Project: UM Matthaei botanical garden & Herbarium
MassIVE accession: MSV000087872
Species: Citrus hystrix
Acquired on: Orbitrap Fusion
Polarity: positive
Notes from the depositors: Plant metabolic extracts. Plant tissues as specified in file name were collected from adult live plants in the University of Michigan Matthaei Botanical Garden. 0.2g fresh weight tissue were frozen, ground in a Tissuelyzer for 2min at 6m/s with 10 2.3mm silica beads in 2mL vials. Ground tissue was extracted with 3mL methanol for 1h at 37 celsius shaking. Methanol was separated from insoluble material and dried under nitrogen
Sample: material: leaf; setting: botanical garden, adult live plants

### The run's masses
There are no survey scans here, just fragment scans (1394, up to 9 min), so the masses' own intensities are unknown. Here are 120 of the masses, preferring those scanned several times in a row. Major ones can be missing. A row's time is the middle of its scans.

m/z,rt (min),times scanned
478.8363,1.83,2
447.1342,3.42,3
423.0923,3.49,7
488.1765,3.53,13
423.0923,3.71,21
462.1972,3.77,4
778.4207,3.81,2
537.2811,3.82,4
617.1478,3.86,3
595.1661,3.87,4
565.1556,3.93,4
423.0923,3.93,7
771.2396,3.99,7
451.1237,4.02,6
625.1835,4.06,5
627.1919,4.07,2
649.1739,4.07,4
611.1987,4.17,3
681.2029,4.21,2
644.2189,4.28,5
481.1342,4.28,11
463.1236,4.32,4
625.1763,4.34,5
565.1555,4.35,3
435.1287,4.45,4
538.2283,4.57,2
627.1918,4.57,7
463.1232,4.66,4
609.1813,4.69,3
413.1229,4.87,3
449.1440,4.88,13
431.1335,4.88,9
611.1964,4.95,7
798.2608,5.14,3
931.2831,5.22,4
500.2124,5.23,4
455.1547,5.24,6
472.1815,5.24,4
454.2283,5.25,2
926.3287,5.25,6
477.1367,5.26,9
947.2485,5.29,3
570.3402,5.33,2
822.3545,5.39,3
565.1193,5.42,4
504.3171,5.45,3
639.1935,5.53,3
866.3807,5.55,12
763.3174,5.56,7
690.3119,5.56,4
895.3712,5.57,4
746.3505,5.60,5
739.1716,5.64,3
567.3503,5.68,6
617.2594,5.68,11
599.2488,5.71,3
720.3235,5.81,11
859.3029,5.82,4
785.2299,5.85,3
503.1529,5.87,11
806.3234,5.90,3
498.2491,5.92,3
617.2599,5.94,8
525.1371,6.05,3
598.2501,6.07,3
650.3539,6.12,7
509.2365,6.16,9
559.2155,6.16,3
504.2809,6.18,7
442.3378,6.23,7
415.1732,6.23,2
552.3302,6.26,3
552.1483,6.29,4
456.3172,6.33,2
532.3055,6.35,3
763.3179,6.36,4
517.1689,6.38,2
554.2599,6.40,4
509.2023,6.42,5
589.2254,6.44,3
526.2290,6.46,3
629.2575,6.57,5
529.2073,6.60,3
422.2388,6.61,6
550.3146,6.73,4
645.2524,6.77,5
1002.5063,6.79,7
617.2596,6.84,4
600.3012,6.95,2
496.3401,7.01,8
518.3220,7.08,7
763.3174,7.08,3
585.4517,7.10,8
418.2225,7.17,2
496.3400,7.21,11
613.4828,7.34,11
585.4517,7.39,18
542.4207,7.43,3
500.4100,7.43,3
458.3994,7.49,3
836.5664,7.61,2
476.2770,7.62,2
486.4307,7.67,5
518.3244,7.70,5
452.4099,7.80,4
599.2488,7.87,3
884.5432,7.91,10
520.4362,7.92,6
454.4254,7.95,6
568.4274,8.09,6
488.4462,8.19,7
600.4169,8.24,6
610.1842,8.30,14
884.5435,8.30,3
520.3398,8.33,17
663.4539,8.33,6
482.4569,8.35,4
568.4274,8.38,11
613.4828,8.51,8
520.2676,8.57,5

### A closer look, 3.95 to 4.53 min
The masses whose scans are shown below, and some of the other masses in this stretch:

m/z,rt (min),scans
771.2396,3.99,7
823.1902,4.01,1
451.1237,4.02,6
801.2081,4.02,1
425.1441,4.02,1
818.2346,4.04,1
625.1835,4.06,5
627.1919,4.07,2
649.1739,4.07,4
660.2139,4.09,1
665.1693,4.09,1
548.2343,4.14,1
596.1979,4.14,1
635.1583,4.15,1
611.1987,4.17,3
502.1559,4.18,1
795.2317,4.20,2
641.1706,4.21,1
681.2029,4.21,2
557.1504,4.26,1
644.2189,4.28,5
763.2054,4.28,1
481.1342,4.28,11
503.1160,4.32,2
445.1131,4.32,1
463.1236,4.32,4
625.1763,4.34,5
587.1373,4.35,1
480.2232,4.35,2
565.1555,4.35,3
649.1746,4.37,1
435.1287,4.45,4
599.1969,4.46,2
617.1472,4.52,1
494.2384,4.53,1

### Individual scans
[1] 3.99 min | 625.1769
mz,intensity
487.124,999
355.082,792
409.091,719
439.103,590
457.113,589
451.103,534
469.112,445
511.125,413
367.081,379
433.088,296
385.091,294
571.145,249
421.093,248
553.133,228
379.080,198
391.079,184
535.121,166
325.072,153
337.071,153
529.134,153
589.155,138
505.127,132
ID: Composition C28H33O16+; not identified further.
Assigned peaks:
337.071: C19H13O6+
355.082: C19H15O7+
367.081: C20H15O7+
385.091: C20H17O8+
457.113: C23H21O10+
487.124: C24H23O11+
511.125: C26H23O11+
529.134: C26H25O12+
553.133: C28H25O12+
571.145: C28H27O13+ (3 H2O lost)
589.155: C28H29O14+ (2 H2O lost)

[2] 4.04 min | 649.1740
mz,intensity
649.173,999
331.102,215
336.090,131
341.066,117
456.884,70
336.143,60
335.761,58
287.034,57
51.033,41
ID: Best ion formula, uncertain: C28H34NaO16+.
Possible structures for C28H34O16 [M+Na]+ (probability):
COc1c(O)cc(C2Oc3cc(O)cc(O)c3C=C2OC2OC(COC3OC(C)C(O)C(O)C3O)C(O)C(O)C2O)cc1O, p=12%
other, p=88%
Assigned peaks:
331.102: C14H19O9+
341.066: C18H13O7+
649.173: C28H34NaO16+ (precursor)

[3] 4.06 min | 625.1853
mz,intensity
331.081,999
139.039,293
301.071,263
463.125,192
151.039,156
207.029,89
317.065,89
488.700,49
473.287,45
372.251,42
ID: By mass alone: 139.039 C7H7O3+. Formula candidates: C22H38KN2O16+ 0.19; C31H33N2O10S+ 0.15; C21H38ClN2O17+ 0.09. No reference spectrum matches.

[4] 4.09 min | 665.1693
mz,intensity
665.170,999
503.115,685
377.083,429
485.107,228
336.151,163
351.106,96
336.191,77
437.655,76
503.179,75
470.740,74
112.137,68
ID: Best ion formula, uncertain: C28H34NaO17+.
Assigned peaks:
336.151: C25H20O+•
351.106: C15H20NaO8+
377.083: C16H18NaO9+
485.107: C22H22NaO11+
503.115: C22H24NaO12+
665.170: C28H34NaO17+ (precursor)

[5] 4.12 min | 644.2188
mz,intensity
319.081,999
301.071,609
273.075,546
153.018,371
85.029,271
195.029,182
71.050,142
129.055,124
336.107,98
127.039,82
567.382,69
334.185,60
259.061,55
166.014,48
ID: Tentatively COc1ccc(C2Oc3cc(OC4OC(CO)C(O)C(O)C4OC4OC(C)C(O)C(O)C4O)cc(O)c3C(=O)C2O)cc1O or a related isomer (C28H34O16, [M+NH4]+). Class: Flavonoids.
Possible structures for C28H34O16 [M+NH4]+ (probability):
COc1ccc(C2Oc3cc(OC4OC(CO)C(O)C(O)C4OC4OC(C)C(O)C(O)C4O)cc(O)c3C(=O)C2O)cc1O, p=29%
COc1cc(C2Oc3cc(O)cc(O)c3C(=O)C2OC2OC(COC3OC(C)C(O)C(O)C3O)C(O)C(O)C2O)ccc1O, p=19%
other, p=52%
Assigned peaks:
71.050: C4H7O+
85.029: C4H5O2+
127.039: C6H7O3+
129.055: C6H9O3+
153.018: C7H5O4+
166.014: C7H4NO4+
195.029: C9H7O5+
259.061: C14H11O5+
273.075: C15H13O5+
301.071: C16H13O6+
319.081: C16H15O7+
334.185: C15H28NO7+
336.107: C16H18NO7+

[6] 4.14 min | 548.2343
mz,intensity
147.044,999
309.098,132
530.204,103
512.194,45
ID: Best ion formula, uncertain: C24H38NO13+. Another ion of the same compound would help confirm this.
Assigned peaks:
147.044: C9H7O2+
309.098: C15H17O7+

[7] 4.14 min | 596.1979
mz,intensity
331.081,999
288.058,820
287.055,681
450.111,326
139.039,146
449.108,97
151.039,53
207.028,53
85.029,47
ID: Likely Kaempferitrin, CC1OC(Oc2cc(O)c3c(=O)c(OC4OC(C)C(O)C(O)C4O)c(-c4ccc(O)cc4)oc3c2)C(O)C(O)C1O or a close isomer (C27H30O14, [M+NH4]+).
Possible structures for C27H30O14 [M+NH4]+ (probability):
Kaempferitrin, CC1OC(Oc2cc(O)c3c(=O)c(OC4OC(C)C(O)C(O)C4O)c(-c4ccc(O)cc4)oc3c2)C(O)C(O)C1O, p=48%
Isorhoifolin, CC1OC(OCC2OC(Oc3cc(O)c4c(=O)cc(-c5ccc(O)cc5)oc4c3)C(O)C(O)C2O)C(O)C(O)C1O, p=4%
other, p=48%
Assigned peaks:
85.029: C4H5O2+
139.039: C7H7O3+
151.039: C8H7O3+
207.028: C10H7O5+
287.055: C15H11O6+
331.081: C17H15O7+
449.108: C21H21O11+

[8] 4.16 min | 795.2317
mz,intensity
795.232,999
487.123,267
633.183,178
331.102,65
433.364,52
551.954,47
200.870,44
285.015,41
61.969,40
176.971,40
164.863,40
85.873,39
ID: Best ion formula, uncertain: C34H44NaO20+. Another ion of the same compound would help confirm this.
Assigned peaks:
331.102: C14H19O9+
633.183: C30H33O15+
795.232: C34H44NaO20+ (precursor)

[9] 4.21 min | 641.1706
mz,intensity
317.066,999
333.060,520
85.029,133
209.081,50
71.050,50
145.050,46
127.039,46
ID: Likely RH-Mpap, COc1cc(O)c2c(=O)c(OC3OC(CO)C(O)C(O)C3OC3OC(CO)C(O)C(O)C3O)c(-c3ccc(O)c(O)c3)oc2c1 or a close isomer (C28H32O17, [M+H]+).
Assigned peaks:
71.050: C4H7O+
85.029: C4H5O2+
127.039: C6H7O3+
145.050: C6H9O4+
209.081: C11H13O4+
317.066: C16H13O7+
333.060: C16H13O8+

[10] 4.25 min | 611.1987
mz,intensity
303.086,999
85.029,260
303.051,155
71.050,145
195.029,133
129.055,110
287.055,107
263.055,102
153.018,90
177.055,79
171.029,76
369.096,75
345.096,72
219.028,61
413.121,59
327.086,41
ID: Neohesperidin, COc1ccc(C2CC(=O)c3c(O)cc(OC4OC(CO)C(O)C(O)C4OC4OC(C)C(O)C(O)C4O)cc3O2)cc1O or a close isomer (C28H34O15, [M+H]+).
Assigned peaks:
71.050: C4H7O+
85.029: C4H5O2+
129.055: C6H9O3+
153.018: C7H5O4+
171.029: C7H7O5+
177.055: C10H9O3+
195.029: C9H7O5+
219.028: C11H7O5+
263.055: C13H11O6+
287.055: C15H11O6+
303.051: C15H11O7+
303.086: C16H15O6+
327.086: C18H15O6+
345.096: C18H17O7+
369.096: C20H17O7+

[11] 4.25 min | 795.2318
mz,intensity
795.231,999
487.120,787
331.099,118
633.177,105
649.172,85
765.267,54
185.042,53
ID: Likely formula C34H44O20 ([M+Na]+, ion C34H44NaO20+). Class: Flavonoids.
Possible structures for C34H44O20 [M+Na]+ (probability):
COc1cc(C2Oc3cc(O)cc(OC4OC(CO)C(O)C(O)C4O)c3C=C2OC2OC(COC3OC(C)C(O)C(O)C3O)C(O)C(O)C2O)ccc1O, p=8%
COc1cc(C2CC(=O)c3c(O)cc(OC4OC(CO)C(O)C(O)C4O)cc3O2)ccc1OC1OC(COC2OC(C)C(O)C(O)C2O)C(O)C(O)C1O, p=4%
other, p=88%
Assigned peaks:
185.042: C6H10NaO5+
331.099: C12H20NaO9+
487.120: C22H24NaO11+
633.177: C28H34NaO15+
649.172: C28H34NaO16+
795.231: C34H44NaO20+ (precursor)

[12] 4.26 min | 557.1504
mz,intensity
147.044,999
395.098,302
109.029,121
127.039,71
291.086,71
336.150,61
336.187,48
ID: Best ion formula, uncertain: C24H29O15+.
Assigned peaks:
109.029: C6H5O2+
127.039: C6H7O3+
147.044: C9H7O2+
291.086: C15H15O6+
395.098: C18H19O10+

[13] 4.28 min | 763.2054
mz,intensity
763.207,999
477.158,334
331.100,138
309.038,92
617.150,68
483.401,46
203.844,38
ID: Clitorin, CC1OC(OCC2OC(Oc3c(-c4ccc(O)cc4)oc4cc(O)cc(O)c4c3=O)C(OC3OC(C)C(O)C(O)C3O)C(O)C2O)C(O)C(O)C1O or a close isomer (C33H40O19, [M+Na]+).
Possible structures for C33H40O19 [M+Na]+ (probability):
Clitorin, CC1OC(OCC2OC(Oc3c(-c4ccc(O)cc4)oc4cc(O)cc(O)c4c3=O)C(OC3OC(C)C(O)C(O)C3O)C(O)C2O)C(O)C(O)C1O, p=21%
CC1OC(OCC2OC(Oc3c(-c4ccc(O)cc4)oc4cc(O)cc(O)c4c3=O)C(O)C(OC3OC(C)C(O)C(O)C3O)C2O)C(O)C(O)C1O, p=9%
other, p=70%
Assigned peaks:
309.038: C15H10NaO6+
331.100: C12H20NaO9+
477.158: C18H30NaO13+
763.207: C33H40NaO19+ (precursor)

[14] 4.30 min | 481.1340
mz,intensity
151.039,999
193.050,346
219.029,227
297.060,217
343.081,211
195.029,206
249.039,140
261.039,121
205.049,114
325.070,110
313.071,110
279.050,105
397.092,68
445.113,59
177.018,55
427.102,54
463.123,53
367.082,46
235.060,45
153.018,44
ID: Likely formula C22H24O12 ([M+H]+, ion C22H25O12+).
Assigned peaks:
151.039: C8H7O3+
153.018: C7H5O4+
177.018: C9H5O4+
193.050: C10H9O4+
195.029: C9H7O5+
205.049: C11H9O4+
219.029: C11H7O5+
235.060: C12H11O5+
249.039: C12H9O6+
261.039: C13H9O6+
279.050: C13H11O7+
297.060: C13H13O8+
313.071: C17H13O6+
343.081: C18H15O7+
367.082: C20H15O7+
397.092: C21H17O8+
427.102: C22H19O9+ (3 H2O lost)
445.113: C22H21O10+ (2 H2O lost)
463.123: C22H23O11+ (H2O lost)

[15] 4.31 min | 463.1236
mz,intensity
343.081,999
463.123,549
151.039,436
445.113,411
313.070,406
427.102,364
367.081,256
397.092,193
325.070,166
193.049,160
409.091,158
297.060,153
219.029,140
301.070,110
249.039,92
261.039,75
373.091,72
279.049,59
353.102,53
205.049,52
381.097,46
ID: Composition C22H23O11+; not identified further.
Assigned peaks:
151.039: C8H7O3+
193.049: C10H9O4+
205.049: C11H9O4+
219.029: C11H7O5+
249.039: C12H9O6+
261.039: C13H9O6+
297.060: C13H13O8+
301.070: C16H13O6+
313.070: C17H13O6+
325.070: C18H13O6+
343.081: C18H15O7+
353.102: C20H17O6+
367.081: C20H15O7+
373.091: C19H17O8+ (C3H6O3 lost)
381.097: C21H17O7+
397.092: C21H17O8+
409.091: C22H17O8+ (3 H2O lost)
427.102: C22H19O9+ (2 H2O lost)
445.113: C22H21O10+ (H2O lost)
463.123: C22H23O11+ (precursor)

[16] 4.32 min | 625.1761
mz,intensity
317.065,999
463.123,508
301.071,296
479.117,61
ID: Composition C28H33O16+; not identified further.
Assigned peaks:
301.071: C16H13O6+
317.065: C16H13O7+
463.123: C22H23O11+

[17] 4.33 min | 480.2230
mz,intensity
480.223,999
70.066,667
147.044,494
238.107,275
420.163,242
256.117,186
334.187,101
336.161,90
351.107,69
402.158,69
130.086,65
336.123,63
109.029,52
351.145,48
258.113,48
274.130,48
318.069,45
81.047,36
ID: Best ion formula, uncertain: C24H34NO9+.
Assigned peaks:
70.066: C4H8N+
109.029: C6H5O2+
130.086: C6H12NO2+
147.044: C9H7O2+
238.107: C12H16NO4+
258.113: C15H16NO3+
274.130: C12H20NO6+
334.187: C15H28NO7+
336.161: C21H22NO3+
351.107: C17H19O8+
480.223: C24H34NO9+ (precursor)

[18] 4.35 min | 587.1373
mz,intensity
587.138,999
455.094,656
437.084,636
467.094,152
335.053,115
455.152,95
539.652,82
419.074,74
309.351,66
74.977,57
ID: Likely Isovitexin 2''-O-arabinoside, O=c1cc(-c2ccc(O)cc2)oc2cc(O)c(C3OC(CO)C(O)C(O)C3OC3OCC(O)C(O)C3O)c(O)c12 or a close isomer (C26H28O14, [M+Na]+).
Possible structures for C26H28O14 [M+Na]+ (probability):
Isovitexin 2''-O-arabinoside, O=c1cc(-c2ccc(O)cc2)oc2cc(O)c(C3OC(CO)C(O)C(O)C3OC3OCC(O)C(O)C3O)c(O)c12, p=6%
O=c1cc(-c2ccc(O)cc2)oc2c(C3OC(CO)C(O)C(O)C3OC3OC(CO)C(O)C3O)c(O)cc(O)c12, p=5%
other, p=89%
Assigned peaks:
335.053: C17H12NaO6+
419.074: C21H16NaO8+
437.084: C21H18NaO9+
455.094: C21H20NaO10+
467.094: C22H20NaO10+
587.138: C26H28NaO14+ (precursor)

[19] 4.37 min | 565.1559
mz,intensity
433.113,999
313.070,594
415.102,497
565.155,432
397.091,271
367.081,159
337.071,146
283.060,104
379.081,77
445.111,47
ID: Appears at about the same time as scan 18, and together they fit one molecule, C26H28O14, as [M+Na]+ there and [M+H]+ here. That would make the ion C26H29O14+.
Possible structures for C26H28O14 [M+H]+ (probability):
O=c1cc(-c2ccc(O)cc2)oc2c(C3OC(CO)C(O)C(O)C3OC3OCC(O)C(O)C3O)c(O)cc(O)c12, p=34%
Isovitexin 2''-O-arabinoside, O=c1cc(-c2ccc(O)cc2)oc2cc(O)c(C3OC(CO)C(O)C(O)C3OC3OCC(O)C(O)C3O)c(O)c12, p=13%
other, p=53%
Assigned peaks:
283.060: C16H11O5+
313.070: C17H13O6+
337.071: C19H13O6+
367.081: C20H15O7+
397.091: C21H17O8+
415.102: C21H19O9+
433.113: C21H21O10+
565.155: C26H29O14+ (precursor)

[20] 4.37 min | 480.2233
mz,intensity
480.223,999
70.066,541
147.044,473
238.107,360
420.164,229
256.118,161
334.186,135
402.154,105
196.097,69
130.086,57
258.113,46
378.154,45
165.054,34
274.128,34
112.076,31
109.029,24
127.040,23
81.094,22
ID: Best ion formula, uncertain: C24H34NO9+.
Assigned peaks:
70.066: C4H8N+
109.029: C6H5O2+
112.076: C6H10NO+
127.040: C6H7O3+
130.086: C6H12NO2+
147.044: C9H7O2+
165.054: C9H9O3+
196.097: C10H14NO3+
238.107: C12H16NO4+
256.118: C12H18NO5+
258.113: C15H16NO3+
274.128: C12H20NO6+
334.186: C15H28NO7+
378.154: C19H24NO7+
402.154: C21H24NO7+
420.164: C21H26NO8+ (C3H8O lost)
480.223: C24H34NO9+ (precursor)

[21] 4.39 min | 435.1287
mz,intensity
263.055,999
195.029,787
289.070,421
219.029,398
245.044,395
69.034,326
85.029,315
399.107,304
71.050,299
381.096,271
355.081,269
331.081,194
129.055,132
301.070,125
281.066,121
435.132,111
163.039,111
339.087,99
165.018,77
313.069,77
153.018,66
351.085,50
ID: Likely formula C21H22O10 ([M+H]+, ion C21H23O10+).
Assigned peaks:
69.034: C4H5O+
71.050: C4H7O+
85.029: C4H5O2+
129.055: C6H9O3+
153.018: C7H5O4+
163.039: C9H7O3+
165.018: C8H5O4+
195.029: C9H7O5+
219.029: C11H7O5+
245.044: C13H9O5+
263.055: C13H11O6+
281.066: C13H13O7+
289.070: C15H13O6+
301.070: C16H13O6+
331.081: C17H15O7+
339.087: C19H15O6+
355.081: C19H15O7+
381.096: C21H17O7+ (3 H2O lost)
399.107: C21H19O8+ (2 H2O lost)
435.132: C21H23O10+ (precursor)

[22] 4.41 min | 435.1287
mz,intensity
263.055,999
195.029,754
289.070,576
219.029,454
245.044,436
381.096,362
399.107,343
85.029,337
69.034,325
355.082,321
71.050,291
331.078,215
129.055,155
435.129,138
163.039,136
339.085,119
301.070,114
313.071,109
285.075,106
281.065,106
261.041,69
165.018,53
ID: Likely formula C21H22O10 ([M+H]+, ion C21H23O10+).
Assigned peaks:
69.034: C4H5O+
71.050: C4H7O+
85.029: C4H5O2+
129.055: C6H9O3+
163.039: C9H7O3+
165.018: C8H5O4+
195.029: C9H7O5+
219.029: C11H7O5+
245.044: C13H9O5+
263.055: C13H11O6+
281.065: C13H13O7+
285.075: C16H13O5+
289.070: C15H13O6+
301.070: C16H13O6+
313.071: C17H13O6+
355.082: C19H15O7+
381.096: C21H17O7+ (3 H2O lost)
399.107: C21H19O8+ (2 H2O lost)
435.129: C21H23O10+ (precursor)

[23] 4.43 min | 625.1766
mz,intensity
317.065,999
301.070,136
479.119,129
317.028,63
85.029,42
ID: Composition C28H33O16+; not identified further.
Assigned peaks:
85.029: C4H5O2+
317.028: C15H9O8+
317.065: C16H13O7+
479.119: C22H23O12+

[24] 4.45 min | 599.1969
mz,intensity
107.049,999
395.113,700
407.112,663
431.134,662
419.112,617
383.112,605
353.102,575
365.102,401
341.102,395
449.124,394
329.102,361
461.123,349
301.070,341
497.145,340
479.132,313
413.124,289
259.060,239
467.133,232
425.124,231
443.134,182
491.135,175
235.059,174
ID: Tentatively Phloretin + C-Hex, C-Hex, O=C(CCc1ccc(O)cc1)c1c(O)c(C2OC(CO)C(O)C(O)C2O)c(O)c(C2OC(CO)C(O)C(O)C2O)c1O (C27H34O15, [M+H]+).
Possible structures for C27H34O15 [M+H]+ (probability):
Phloretin + C-Hex, C-Hex, O=C(CCc1ccc(O)cc1)c1c(O)c(C2OC(CO)C(O)C(O)C2O)c(O)c(C2OC(CO)C(O)C(O)C2O)c1O, p=52%
O=C(CCc1cc(C2OC(CO)C(O)C(O)C2O)c(O)c(C2OC(CO)C(O)C(O)C2O)c1)c1c(O)cc(O)cc1O, p=3%
other, p=45%
Assigned peaks:
107.049: C7H7O+
235.059: C12H11O5+
259.060: C14H11O5+
301.070: C16H13O6+
329.102: C18H17O6+
341.102: C19H17O6+
419.112: C24H19O7+
431.134: C22H23O9+
449.124: C25H21O8+
467.133: C25H23O9+
497.145: C26H25O10+

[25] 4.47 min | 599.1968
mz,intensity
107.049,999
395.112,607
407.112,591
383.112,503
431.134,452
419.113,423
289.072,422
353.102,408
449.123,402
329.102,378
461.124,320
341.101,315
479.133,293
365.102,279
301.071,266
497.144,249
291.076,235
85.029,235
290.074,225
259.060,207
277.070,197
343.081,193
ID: Likely Phloretin + C-Hex, C-Hex, O=C(CCc1ccc(O)cc1)c1c(O)c(C2OC(CO)C(O)C(O)C2O)c(O)c(C2OC(CO)C(O)C(O)C2O)c1O (C27H34O15, [M+H]+).
Possible structures for C27H34O15 [M+H]+ (probability):
Phloretin + C-Hex, C-Hex, O=C(CCc1ccc(O)cc1)c1c(O)c(C2OC(CO)C(O)C(O)C2O)c(O)c(C2OC(CO)C(O)C(O)C2O)c1O, p=73%
O=C(CCc1cc(C2OC(CO)C(O)C(O)C2O)c(O)c(C2OC(CO)C(O)C(O)C2O)c1)c1c(O)cc(O)cc1O, p=4%
other, p=23%
Assigned peaks:
85.029: C4H5O2+
107.049: C7H7O+ hydroxybenzyl
259.060: C14H11O5+
277.070: C14H13O6+
301.071: C16H13O6+
329.102: C18H17O6+
343.081: C18H15O7+
419.113: C24H19O7+
431.134: C22H23O9+
449.123: C25H21O8+
479.133: C26H23O9+
497.144: C26H25O10+

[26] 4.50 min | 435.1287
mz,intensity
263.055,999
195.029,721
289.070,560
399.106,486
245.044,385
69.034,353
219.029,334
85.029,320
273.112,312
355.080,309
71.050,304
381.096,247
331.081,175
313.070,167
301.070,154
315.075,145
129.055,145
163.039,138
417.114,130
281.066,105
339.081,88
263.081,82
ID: Likely formula C21H22O10 ([M+H]+, ion C21H23O10+). Class: Flavonoids.
Assigned peaks:
69.034: C4H5O+
71.050: C4H7O+
85.029: C4H5O2+
129.055: C6H9O3+
163.039: C9H7O3+
195.029: C9H7O5+
219.029: C11H7O5+
245.044: C13H9O5+
263.055: C13H11O6+
273.112: C16H17O4+
281.066: C13H13O7+
289.070: C15H13O6+
301.070: C16H13O6+
313.070: C17H13O6+
331.081: C17H15O7+
381.096: C21H17O7+ (3 H2O lost)

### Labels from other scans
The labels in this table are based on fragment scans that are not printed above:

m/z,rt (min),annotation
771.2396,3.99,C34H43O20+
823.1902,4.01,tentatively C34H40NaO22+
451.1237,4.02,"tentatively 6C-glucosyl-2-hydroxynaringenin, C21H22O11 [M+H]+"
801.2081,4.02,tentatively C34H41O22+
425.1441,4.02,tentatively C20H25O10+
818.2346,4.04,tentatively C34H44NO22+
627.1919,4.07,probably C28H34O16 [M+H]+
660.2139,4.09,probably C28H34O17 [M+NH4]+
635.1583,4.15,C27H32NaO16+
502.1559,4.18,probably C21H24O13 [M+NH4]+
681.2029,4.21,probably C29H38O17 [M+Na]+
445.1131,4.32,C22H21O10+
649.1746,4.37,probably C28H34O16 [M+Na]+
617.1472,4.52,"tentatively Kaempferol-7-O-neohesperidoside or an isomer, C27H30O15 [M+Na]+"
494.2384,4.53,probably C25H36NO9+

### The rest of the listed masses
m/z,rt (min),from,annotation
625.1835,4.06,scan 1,C28H33O16+
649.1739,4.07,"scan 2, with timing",probably [M+Na]+ of the molecule that gives 627.1919 (C28H34O16)
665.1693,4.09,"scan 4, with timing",probably [M+Na]+ of the molecule that gives 660.2139 (C28H34O17)
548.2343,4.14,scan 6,tentatively C24H38NO13+
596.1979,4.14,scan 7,"likely Kaempferitrin or an isomer, C27H30O14 [M+NH4]+"
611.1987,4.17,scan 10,"Neohesperidin or an isomer, C28H34O15 [M+H]+"
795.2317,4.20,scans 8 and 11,probably C34H44O20 [M+Na]+
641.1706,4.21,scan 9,"likely RH-Mpap or an isomer, C28H32O17 [M+H]+"
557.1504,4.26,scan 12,tentatively C24H29O15+
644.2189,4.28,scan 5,"tentatively COc1ccc(C2Oc3cc(OC4OC(CO)C(O)C(O)C4OC4OC(C)C(O)C(O)C4O)cc(O)c3C(=O)C2O)cc1O or an isomer, C28H34O16 [M+NH4]+"
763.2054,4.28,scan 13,"Clitorin or an isomer, C33H40O19 [M+Na]+"
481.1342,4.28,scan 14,probably C22H24O12 [M+H]+
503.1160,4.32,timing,probably [M+Na]+ of the molecule that gives 481.1342 (C22H24O12)
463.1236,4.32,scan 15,C22H23O11+
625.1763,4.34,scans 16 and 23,C28H33O16+
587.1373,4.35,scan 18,"likely Isovitexin 2''-O-arabinoside or an isomer, C26H28O14 [M+Na]+"
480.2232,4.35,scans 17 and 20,tentatively C24H34NO9+
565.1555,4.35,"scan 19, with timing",probably [M+H]+ of the molecule that gives 587.1373 (likely Isovitexin 2''-O-arabinoside or an isomer)
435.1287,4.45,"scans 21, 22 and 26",probably C21H22O10 [M+H]+
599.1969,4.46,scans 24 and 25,"likely Phloretin + C-Hex, C-Hex, C27H34O15 [M+H]+"

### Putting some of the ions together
- At 4.07 min, 2 masses probably come from one molecule, C28H34O16: 627.1919 [M+H]+ and 649.1739 [M+Na]+.
- At 4.09 min, 2 masses probably come from one molecule, C28H34O17: 660.2139 [M+NH4]+ and 665.1693 [M+Na]+.
- At 4.28 min, 2 masses probably come from one molecule, C22H24O12: 481.1342 [M+H]+ and 503.1160 [M+Na]+.
- At 4.35 min, 2 masses probably come from one molecule, likely Isovitexin 2''-O-arabinoside or an isomer (C26H28O14): 587.1373 [M+Na]+ and 565.1555 [M+H]+.